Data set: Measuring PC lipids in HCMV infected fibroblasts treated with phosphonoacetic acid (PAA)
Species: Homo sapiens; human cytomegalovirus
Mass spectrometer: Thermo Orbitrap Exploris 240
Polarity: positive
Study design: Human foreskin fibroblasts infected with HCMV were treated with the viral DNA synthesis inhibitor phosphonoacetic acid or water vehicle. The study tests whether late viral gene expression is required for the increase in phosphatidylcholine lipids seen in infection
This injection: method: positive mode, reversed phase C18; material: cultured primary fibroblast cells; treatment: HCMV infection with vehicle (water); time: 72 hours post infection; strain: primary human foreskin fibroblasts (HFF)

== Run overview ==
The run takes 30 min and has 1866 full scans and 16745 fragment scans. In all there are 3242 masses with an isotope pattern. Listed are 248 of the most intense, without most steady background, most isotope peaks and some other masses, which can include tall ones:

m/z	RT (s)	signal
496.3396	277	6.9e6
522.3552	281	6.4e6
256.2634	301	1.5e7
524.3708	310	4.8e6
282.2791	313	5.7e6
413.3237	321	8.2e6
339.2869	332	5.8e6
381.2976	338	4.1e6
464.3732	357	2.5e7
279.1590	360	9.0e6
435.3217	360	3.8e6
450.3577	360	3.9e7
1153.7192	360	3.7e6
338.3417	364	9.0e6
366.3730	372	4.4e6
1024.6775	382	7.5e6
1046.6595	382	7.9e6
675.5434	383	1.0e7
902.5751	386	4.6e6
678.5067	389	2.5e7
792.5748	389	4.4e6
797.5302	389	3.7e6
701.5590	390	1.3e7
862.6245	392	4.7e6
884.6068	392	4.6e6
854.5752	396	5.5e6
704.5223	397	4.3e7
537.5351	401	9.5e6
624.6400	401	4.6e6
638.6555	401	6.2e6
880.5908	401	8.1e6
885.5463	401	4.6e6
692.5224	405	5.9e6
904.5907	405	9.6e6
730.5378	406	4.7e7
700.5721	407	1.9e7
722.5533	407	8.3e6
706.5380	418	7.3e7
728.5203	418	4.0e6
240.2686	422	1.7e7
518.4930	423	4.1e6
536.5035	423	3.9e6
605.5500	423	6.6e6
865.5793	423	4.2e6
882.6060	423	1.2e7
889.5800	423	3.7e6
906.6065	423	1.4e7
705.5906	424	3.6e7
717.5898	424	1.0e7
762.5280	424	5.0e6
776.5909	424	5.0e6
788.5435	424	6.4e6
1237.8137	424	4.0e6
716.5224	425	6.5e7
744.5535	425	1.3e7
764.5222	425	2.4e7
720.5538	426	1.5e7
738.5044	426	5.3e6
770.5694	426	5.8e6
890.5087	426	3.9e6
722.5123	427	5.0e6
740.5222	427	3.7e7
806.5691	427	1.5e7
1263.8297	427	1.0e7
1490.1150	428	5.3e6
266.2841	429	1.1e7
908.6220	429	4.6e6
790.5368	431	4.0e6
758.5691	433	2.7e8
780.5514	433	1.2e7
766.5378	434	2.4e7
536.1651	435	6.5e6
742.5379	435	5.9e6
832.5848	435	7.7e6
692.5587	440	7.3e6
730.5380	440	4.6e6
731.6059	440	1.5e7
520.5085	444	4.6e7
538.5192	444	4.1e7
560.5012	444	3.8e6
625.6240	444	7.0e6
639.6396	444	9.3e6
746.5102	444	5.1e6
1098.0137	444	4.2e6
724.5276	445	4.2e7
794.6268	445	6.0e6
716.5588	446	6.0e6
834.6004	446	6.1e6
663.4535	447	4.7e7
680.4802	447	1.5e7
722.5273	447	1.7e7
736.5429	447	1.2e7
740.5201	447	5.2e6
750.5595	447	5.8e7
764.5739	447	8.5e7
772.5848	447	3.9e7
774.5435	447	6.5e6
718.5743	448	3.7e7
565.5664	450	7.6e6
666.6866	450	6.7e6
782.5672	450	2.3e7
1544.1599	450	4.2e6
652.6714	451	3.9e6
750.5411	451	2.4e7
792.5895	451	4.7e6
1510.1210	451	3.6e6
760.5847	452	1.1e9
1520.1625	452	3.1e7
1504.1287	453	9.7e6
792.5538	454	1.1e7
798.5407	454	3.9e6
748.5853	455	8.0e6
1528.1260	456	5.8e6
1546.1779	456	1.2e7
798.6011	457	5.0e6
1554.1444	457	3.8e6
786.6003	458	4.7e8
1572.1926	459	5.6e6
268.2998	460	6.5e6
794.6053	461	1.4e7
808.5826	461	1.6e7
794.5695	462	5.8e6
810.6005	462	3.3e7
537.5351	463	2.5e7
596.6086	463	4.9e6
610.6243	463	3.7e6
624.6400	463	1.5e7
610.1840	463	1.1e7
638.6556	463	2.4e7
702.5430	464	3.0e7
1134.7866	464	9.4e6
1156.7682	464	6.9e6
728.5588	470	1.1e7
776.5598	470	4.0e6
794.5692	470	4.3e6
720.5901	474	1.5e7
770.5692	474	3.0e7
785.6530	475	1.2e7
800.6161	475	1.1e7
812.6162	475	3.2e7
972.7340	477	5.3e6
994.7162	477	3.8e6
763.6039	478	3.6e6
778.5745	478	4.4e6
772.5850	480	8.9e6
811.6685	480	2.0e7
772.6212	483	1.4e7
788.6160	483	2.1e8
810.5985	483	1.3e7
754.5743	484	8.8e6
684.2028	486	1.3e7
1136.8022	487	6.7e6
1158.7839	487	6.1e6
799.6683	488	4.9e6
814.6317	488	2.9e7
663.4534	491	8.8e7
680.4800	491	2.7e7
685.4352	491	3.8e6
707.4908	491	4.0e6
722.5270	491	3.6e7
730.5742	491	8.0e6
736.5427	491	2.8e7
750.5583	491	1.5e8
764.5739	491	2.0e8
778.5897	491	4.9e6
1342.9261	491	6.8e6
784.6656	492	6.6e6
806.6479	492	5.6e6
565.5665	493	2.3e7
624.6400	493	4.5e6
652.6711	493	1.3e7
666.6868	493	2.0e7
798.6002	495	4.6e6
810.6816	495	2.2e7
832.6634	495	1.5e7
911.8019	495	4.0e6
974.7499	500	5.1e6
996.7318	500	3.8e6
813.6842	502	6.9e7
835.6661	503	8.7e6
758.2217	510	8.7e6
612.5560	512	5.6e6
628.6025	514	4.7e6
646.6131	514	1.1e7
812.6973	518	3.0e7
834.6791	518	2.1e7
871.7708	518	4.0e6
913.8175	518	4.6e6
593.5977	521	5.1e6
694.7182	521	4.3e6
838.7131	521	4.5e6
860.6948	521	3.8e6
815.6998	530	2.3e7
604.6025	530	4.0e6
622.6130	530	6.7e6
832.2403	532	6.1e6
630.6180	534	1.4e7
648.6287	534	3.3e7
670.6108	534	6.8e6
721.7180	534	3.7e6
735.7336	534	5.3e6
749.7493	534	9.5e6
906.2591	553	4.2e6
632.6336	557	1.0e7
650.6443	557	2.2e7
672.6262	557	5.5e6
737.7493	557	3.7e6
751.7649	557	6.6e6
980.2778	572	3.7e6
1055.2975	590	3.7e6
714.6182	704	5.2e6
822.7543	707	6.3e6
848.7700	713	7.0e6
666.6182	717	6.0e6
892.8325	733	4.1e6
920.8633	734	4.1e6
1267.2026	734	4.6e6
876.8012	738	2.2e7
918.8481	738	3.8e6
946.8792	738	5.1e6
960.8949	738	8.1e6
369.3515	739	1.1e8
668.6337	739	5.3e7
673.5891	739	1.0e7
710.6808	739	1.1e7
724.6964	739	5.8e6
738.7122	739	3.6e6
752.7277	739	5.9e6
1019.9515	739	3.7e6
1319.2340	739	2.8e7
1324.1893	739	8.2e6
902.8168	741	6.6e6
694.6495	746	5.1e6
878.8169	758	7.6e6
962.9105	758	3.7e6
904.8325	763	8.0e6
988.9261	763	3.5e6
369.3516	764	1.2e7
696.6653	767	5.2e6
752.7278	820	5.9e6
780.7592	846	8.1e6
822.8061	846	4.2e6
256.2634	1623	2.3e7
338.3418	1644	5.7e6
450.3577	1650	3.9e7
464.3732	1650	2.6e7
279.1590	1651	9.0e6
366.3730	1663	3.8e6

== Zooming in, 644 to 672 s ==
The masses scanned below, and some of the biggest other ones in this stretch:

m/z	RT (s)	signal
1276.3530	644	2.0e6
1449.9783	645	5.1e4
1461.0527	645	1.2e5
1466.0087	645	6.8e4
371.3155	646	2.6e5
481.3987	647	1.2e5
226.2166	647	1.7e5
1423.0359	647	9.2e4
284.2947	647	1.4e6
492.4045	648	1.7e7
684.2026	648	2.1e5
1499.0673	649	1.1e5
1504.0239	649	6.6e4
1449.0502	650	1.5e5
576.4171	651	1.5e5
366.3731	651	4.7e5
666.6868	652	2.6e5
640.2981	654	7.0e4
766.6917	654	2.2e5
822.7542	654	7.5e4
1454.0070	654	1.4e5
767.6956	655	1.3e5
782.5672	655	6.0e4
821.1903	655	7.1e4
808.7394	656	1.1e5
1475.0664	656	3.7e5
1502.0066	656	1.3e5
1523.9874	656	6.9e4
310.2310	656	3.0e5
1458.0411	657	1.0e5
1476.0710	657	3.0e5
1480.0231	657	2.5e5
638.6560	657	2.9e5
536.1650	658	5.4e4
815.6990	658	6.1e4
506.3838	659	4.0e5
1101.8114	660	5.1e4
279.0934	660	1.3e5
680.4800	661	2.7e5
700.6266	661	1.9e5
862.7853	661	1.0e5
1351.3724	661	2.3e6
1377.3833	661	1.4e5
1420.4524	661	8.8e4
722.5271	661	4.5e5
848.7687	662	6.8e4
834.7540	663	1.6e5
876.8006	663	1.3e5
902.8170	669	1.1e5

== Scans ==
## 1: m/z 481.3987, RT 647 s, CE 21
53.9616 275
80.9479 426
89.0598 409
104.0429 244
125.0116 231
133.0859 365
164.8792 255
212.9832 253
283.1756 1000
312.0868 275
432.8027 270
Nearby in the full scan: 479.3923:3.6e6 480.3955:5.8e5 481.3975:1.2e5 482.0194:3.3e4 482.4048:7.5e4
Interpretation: Best ion formula, uncertain: C28H53N2O4+. Another ion of the same compound would help confirm this.

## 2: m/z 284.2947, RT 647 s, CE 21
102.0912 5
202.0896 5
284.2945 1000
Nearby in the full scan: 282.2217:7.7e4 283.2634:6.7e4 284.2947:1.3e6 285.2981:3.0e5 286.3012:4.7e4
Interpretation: Best ion formula, uncertain: C18H38NO+. May be an in-source fragment.

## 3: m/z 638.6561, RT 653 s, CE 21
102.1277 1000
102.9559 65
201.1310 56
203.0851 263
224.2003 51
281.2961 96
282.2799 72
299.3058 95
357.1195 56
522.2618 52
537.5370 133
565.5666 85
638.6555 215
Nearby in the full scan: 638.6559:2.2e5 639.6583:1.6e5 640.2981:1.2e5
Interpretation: Ranked ion formulas (unconfirmed): C40H84N3O2+ 0.43. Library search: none.

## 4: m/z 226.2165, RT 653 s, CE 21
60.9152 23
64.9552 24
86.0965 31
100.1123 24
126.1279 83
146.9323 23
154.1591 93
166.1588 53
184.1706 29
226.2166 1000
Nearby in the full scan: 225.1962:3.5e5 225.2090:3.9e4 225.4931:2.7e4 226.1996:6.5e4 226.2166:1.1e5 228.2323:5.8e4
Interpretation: Losses from the precursor: C3H6 to 184.1706. Fragment formulas: 166.1588 C11H20N+, 154.1591 C10H20N+, 126.1279 C8H16N+. Best ion formula, uncertain: C14H28NO+. Estimated probability 0.84.

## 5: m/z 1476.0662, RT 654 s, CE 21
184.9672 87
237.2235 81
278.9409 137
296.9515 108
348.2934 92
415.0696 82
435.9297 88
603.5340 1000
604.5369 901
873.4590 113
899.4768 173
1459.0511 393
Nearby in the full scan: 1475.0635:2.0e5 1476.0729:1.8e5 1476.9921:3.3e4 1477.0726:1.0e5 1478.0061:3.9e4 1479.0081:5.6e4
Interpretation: Composition C81H154NO17P2+; not identified further. The selected precursor is its M+1 isotope peak.

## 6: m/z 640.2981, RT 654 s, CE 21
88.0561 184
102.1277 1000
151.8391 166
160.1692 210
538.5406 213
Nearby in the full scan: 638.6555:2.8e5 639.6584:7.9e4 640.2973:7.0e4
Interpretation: Formula: undetermined. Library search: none. The spectrum may be mixed.

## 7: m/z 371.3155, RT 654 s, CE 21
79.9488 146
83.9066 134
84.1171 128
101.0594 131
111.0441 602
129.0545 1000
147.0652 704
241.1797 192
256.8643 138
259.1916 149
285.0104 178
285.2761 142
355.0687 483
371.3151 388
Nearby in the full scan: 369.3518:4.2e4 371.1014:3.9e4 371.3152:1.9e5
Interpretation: Fragment formulas: 147.0652 C6H11O4+, 129.0545 C6H9O3+, 111.0441 C6H7O2+. Likely Di(2-ethylhexyl) adipate, CCCCC(CC)COC(=O)CCCCC(=O)OCC(CC)CCCC (C22H42O4, [M+H]+). Estimated probability 0.72. Likely class: Fatty Acyls.
Possible structures for C22H42O4 [M+H]+ (probability):
Di(2-ethylhexyl) adipate, CCCCC(CC)COC(=O)CCCCC(=O)OCC(CC)CCCC: 0.72
Dioctyl adipate, CCCCCCCCOC(=O)CCCCC(=O)OCCCCCCCC: 0.07
other: 0.21

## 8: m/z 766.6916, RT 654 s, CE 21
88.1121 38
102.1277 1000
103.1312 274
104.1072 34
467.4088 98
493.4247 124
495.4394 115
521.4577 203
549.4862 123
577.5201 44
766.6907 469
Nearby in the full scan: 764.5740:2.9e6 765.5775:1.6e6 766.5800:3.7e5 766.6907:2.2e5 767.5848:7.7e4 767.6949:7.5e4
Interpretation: Assigned product ions: 577.5201 C37H69O4+, 549.4862 C35H65O4+, 521.4577 C33H61O4+, 495.4394 C31H59O4+, 493.4247 C31H57O4+, 467.4088 C29H55O4+. Composition C47H92NO6+; not identified further. Estimated probability 0.96. Likely class: Glycerolipids.

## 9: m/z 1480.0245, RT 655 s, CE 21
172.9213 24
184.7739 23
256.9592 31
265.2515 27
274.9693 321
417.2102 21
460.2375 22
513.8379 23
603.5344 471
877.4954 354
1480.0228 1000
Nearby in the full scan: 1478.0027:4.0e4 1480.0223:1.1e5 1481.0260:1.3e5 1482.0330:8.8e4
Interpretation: Best ion formula, uncertain: C81H150NaO17P2+. A better scan would help confirm this.

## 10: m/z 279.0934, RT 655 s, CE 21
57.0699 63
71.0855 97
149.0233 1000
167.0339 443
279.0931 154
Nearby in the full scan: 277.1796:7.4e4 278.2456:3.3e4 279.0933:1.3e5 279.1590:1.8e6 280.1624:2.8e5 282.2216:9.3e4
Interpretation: Formula: undetermined. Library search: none. The spectrum may be mixed.

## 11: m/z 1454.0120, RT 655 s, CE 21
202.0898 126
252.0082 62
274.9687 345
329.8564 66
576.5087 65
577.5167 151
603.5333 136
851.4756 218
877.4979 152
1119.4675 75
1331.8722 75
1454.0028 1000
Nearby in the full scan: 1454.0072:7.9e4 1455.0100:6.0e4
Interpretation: Best ion formula, uncertain: C79H148NaO17P2+. Another ion of the same compound would help confirm this.

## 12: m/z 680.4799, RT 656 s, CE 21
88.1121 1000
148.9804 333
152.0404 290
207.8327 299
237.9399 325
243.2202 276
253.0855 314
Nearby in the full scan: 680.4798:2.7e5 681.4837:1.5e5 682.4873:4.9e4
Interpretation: Composition C42H67NO4P+; not identified further. Another ion of the same compound would help confirm this.

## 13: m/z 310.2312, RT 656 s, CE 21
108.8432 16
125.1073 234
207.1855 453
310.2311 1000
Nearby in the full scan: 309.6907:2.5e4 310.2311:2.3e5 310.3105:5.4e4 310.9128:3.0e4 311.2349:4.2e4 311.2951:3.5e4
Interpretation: [M+H]+ of C17H31N3S; best candidate, uncertain: N,N'-dicyclohexylthiomorpholine-4-carboximidamide, C1CCC(N=C(NC2CCCCC2)N2CCSCC2)CC1. A better scan would help confirm this. Estimated probability 0.52.
Possible structures for C17H31N3S [M+H]+ (probability):
N,N'-dicyclohexylthiomorpholine-4-carboximidamide, C1CCC(N=C(NC2CCCCC2)N2CCSCC2)CC1: 0.52
other: 0.48

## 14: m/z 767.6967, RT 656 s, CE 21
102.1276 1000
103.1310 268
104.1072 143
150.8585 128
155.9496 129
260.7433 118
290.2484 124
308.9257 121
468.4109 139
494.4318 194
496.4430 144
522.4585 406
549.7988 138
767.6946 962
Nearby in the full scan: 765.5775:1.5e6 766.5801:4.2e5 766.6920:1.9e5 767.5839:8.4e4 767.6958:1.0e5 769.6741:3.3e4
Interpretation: Best ion formula, uncertain: C47H92NO6+. The selected precursor is its M+1 isotope peak.

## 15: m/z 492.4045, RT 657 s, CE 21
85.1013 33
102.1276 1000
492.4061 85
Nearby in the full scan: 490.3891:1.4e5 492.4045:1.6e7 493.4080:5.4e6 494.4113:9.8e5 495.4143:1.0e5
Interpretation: [M+H]+ of C30H53NO4; best candidate, uncertain: CCCCCCNC(=O)CCC(C)C1CCC2C3C(O)CC4CC(O)CCC4(C)C3CC(O)C12C. Estimated probability 0.51.
Possible structures for C30H53NO4 [M+H]+ (probability):
CCCCCCNC(=O)CCC(C)C1CCC2C3C(O)CC4CC(O)CCC4(C)C3CC(O)C12C: 0.51
CCCCCCNC(=O)CCC(C)C1CCC2C3C(O)C(O)C4CC(O)CCC4(C)C3CCC12C (in silico): 0.04
other: 0.45

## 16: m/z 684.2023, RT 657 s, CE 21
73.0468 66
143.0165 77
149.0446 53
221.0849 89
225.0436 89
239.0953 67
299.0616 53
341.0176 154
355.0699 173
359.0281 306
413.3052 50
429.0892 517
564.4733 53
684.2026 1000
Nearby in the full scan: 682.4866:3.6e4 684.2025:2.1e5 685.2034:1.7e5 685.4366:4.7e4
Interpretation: Likely siloxane background ion. Estimated probability 0.95.

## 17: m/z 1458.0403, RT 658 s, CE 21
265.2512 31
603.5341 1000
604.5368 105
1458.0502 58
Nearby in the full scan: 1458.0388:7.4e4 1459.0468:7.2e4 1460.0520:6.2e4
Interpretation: Appears at about the same time as scan 9, and the two masses fit one molecule, C81H150O17P2, as [M+Na]+ there and [M+H]+ here. The ion is then C81H151O17P2+.

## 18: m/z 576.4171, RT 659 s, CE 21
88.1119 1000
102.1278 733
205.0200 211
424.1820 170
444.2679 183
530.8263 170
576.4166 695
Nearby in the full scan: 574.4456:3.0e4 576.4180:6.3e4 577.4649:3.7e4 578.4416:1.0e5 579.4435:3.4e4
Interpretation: Formula: undetermined. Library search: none.

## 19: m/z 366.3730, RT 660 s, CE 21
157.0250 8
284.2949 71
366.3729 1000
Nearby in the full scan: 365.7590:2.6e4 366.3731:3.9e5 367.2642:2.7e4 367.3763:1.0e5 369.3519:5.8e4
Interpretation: Composition C24H48NO+; not identified further. A better scan would help confirm this. Estimated probability 0.93.

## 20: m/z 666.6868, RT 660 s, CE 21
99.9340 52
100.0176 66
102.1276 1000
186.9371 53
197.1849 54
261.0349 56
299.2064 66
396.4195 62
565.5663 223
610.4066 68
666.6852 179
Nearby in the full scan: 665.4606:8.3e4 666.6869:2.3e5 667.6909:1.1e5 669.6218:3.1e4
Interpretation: Ranked ion formulas (unconfirmed): C42H88N3O2+ 0.39. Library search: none.

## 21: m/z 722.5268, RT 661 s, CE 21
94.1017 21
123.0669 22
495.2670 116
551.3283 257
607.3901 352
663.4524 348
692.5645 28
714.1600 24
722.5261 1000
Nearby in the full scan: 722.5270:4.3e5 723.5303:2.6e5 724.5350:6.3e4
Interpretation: Losses from the precursor: C3H9N to 663.4524. Ranked ion formulas (unconfirmed): C45H73NO4P+ 0.33. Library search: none.

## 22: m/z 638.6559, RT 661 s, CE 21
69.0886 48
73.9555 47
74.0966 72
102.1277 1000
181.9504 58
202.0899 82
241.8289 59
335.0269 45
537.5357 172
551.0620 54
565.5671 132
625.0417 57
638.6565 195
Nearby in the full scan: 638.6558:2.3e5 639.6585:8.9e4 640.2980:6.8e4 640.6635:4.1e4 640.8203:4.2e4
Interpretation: Ranked ion formulas (unconfirmed): C40H84N3O2+ 0.51. Under C40H84N3O2+: assigned ions: 537.5357 C34H69N2O2+, 102.1277 C6H16N+. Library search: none.

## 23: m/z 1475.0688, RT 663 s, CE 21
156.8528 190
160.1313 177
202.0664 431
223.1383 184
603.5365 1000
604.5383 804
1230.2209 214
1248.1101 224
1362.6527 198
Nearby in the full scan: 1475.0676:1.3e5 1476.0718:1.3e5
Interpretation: Elutes with scan 9, and together they fit one molecule, C81H150O17P2, as [M+Na]+ there and [M+NH4]+ here. The ion is then C81H154NO17P2+.

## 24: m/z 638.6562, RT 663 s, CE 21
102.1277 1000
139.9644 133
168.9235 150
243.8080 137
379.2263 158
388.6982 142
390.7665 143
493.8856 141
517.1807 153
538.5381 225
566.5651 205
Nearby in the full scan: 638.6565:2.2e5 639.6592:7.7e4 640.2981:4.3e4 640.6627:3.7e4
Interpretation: Likely inorganic or metal-containing ion. Estimated probability 0.65.

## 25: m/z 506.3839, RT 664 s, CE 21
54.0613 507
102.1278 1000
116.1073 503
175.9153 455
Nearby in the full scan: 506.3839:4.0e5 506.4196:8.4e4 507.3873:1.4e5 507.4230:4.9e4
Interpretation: Fragments: 116.1073 C6H14NO+, 102.1278 C6H16N+. Best ion formula, uncertain: C30H52NO5+. Estimated probability 0.71.

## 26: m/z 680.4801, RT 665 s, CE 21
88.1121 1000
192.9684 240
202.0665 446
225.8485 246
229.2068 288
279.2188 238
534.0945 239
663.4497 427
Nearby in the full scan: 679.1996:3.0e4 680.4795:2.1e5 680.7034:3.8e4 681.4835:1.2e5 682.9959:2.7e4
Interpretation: Composition C42H67NO4P+; not identified further. Another ion of the same compound would help confirm this.

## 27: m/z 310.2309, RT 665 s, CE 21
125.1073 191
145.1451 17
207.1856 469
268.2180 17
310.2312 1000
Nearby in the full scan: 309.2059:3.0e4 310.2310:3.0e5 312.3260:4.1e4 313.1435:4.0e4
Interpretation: Best ion formula, uncertain: C17H32N3S+. A better scan would help confirm this. Estimated probability 0.78.
Possible structures for C17H31N3S [M+H]+ (probability):
N,N'-dicyclohexylthiomorpholine-4-carboximidamide, C1CCC(N=C(NC2CCCCC2)N2CCSCC2)CC1: 0.10
other: 0.90

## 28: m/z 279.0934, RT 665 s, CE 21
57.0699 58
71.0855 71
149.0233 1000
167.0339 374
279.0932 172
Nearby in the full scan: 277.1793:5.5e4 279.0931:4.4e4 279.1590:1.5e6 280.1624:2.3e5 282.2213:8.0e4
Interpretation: Best ion formula, uncertain: C18H16OP+. This spectrum alone may not be enough to confirm it. Some main peaks are unassigned, so the spectrum may be mixed. The spectrum may be mixed.

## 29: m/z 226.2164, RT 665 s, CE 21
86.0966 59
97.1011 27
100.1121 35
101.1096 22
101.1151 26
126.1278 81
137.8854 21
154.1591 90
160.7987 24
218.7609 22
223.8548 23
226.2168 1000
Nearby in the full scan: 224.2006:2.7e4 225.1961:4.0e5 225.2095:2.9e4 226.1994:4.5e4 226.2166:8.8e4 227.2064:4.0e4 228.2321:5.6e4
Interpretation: Peaks explained: 154.1591 C10H20N+, 126.1278 C8H16N+, 100.1121 C6H14N+, 97.1011 C7H13+, 86.0966 C5H12N+. Best ion formula, uncertain: C14H28NO+. Estimated probability 0.70.

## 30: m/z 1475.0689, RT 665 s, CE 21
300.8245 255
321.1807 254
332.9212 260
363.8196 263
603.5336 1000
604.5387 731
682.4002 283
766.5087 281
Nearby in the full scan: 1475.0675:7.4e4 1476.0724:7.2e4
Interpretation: Appears at about the same time as scan 9, and together they fit one molecule, C81H150O17P2, as [M+Na]+ there and [M+NH4]+ here. So this ion is probably C81H154NO17P2+.

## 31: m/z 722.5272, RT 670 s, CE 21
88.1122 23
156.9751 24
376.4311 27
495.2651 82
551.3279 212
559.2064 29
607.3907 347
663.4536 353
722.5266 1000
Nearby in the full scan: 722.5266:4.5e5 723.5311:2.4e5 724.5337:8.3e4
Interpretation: Losses from the precursor: C3H9N to 663.4536. Ranked ion formulas (unconfirmed): C45H73NO4P+ 0.30. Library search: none.

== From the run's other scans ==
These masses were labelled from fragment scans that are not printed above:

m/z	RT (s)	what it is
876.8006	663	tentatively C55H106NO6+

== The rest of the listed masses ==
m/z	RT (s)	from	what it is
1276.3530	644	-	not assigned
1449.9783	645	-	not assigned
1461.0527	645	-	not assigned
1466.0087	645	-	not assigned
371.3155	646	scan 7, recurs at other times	likely Di(2-ethylhexyl) adipate, C22H42O4 [M+H]+, usually a lab contaminant (perhaps background, or a peak's tail)
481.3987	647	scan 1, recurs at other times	tentatively C28H53N2O4+ (perhaps background, or a peak's tail)
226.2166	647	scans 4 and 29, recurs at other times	tentatively C14H28NO+ (perhaps background, or a peak's tail)
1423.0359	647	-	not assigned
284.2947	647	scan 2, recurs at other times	tentatively C18H38NO+ (perhaps background, or a peak's tail)
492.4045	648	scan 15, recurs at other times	tentatively CCCCCCNC(=O)CCC(C)C1CCC2C3C(O)CC4CC(O)CCC4(C)C3CC(O)C12C, C30H53NO4 [M+H]+ (perhaps background, or a peak's tail)
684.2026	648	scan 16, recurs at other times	probably a siloxane background ion (perhaps background, or a peak's tail)
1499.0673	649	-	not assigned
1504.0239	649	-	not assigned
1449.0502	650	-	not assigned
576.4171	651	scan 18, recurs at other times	not assigned (perhaps background, or a peak's tail)
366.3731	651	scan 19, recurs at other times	probably C24H48NO+ (perhaps background, or a peak's tail)
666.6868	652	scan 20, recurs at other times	not assigned (perhaps background, or a peak's tail)
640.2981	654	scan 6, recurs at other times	not assigned (perhaps background, or a peak's tail)
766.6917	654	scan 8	C47H92NO6+
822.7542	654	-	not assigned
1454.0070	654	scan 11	tentatively C79H148NaO17P2+
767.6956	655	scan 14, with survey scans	probably an isotope peak of 766.6917
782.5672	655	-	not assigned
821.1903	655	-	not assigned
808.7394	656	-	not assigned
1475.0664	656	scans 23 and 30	tentatively C81H154NO17P2+ (the spectrum may be mixed), which with 1458.0411, 1480.0231 and 1502.0066 fits [M+NH4]+ of C81H150O17P2
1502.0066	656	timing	probably [M+2Na-H]+ of the molecule that gives 1475.0664 (tentatively C81H150O17P2)
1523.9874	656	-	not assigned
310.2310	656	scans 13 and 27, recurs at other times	tentatively N,N'-dicyclohexylthiomorpholine-4-carboximidamide, C17H31N3S [M+H]+ (perhaps background, or a peak's tail)
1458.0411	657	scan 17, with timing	probably [M+H]+ of the molecule that gives 1475.0664 (tentatively C81H150O17P2)
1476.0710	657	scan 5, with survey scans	probably an isotope peak of 1475.0664
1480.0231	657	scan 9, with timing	probably [M+Na]+ of the molecule that gives 1475.0664 (tentatively C81H150O17P2)
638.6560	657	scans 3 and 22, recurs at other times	not assigned (perhaps background, or a peak's tail)
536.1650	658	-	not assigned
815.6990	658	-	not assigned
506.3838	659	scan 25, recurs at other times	tentatively C30H52NO5+ (perhaps background, or a peak's tail)
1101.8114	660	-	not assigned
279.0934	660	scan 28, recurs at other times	tentatively C18H16OP+ (the spectrum may be mixed) (perhaps background, or a peak's tail)
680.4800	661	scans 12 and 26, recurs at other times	probably C42H67NO4P+ (perhaps background, or a peak's tail)
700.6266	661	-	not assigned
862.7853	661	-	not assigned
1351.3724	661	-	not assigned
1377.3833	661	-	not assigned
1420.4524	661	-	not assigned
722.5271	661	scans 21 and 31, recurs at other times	not assigned (perhaps background, or a peak's tail)
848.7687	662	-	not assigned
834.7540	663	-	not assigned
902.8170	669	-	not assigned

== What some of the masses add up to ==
- At 656 s, 4 masses probably come from one molecule, C81H150O17P2: 1475.0664 [M+NH4]+, 1458.0411 [M+H]+, 1480.0231 [M+Na]+ and 1502.0066 [M+2Na-H]+.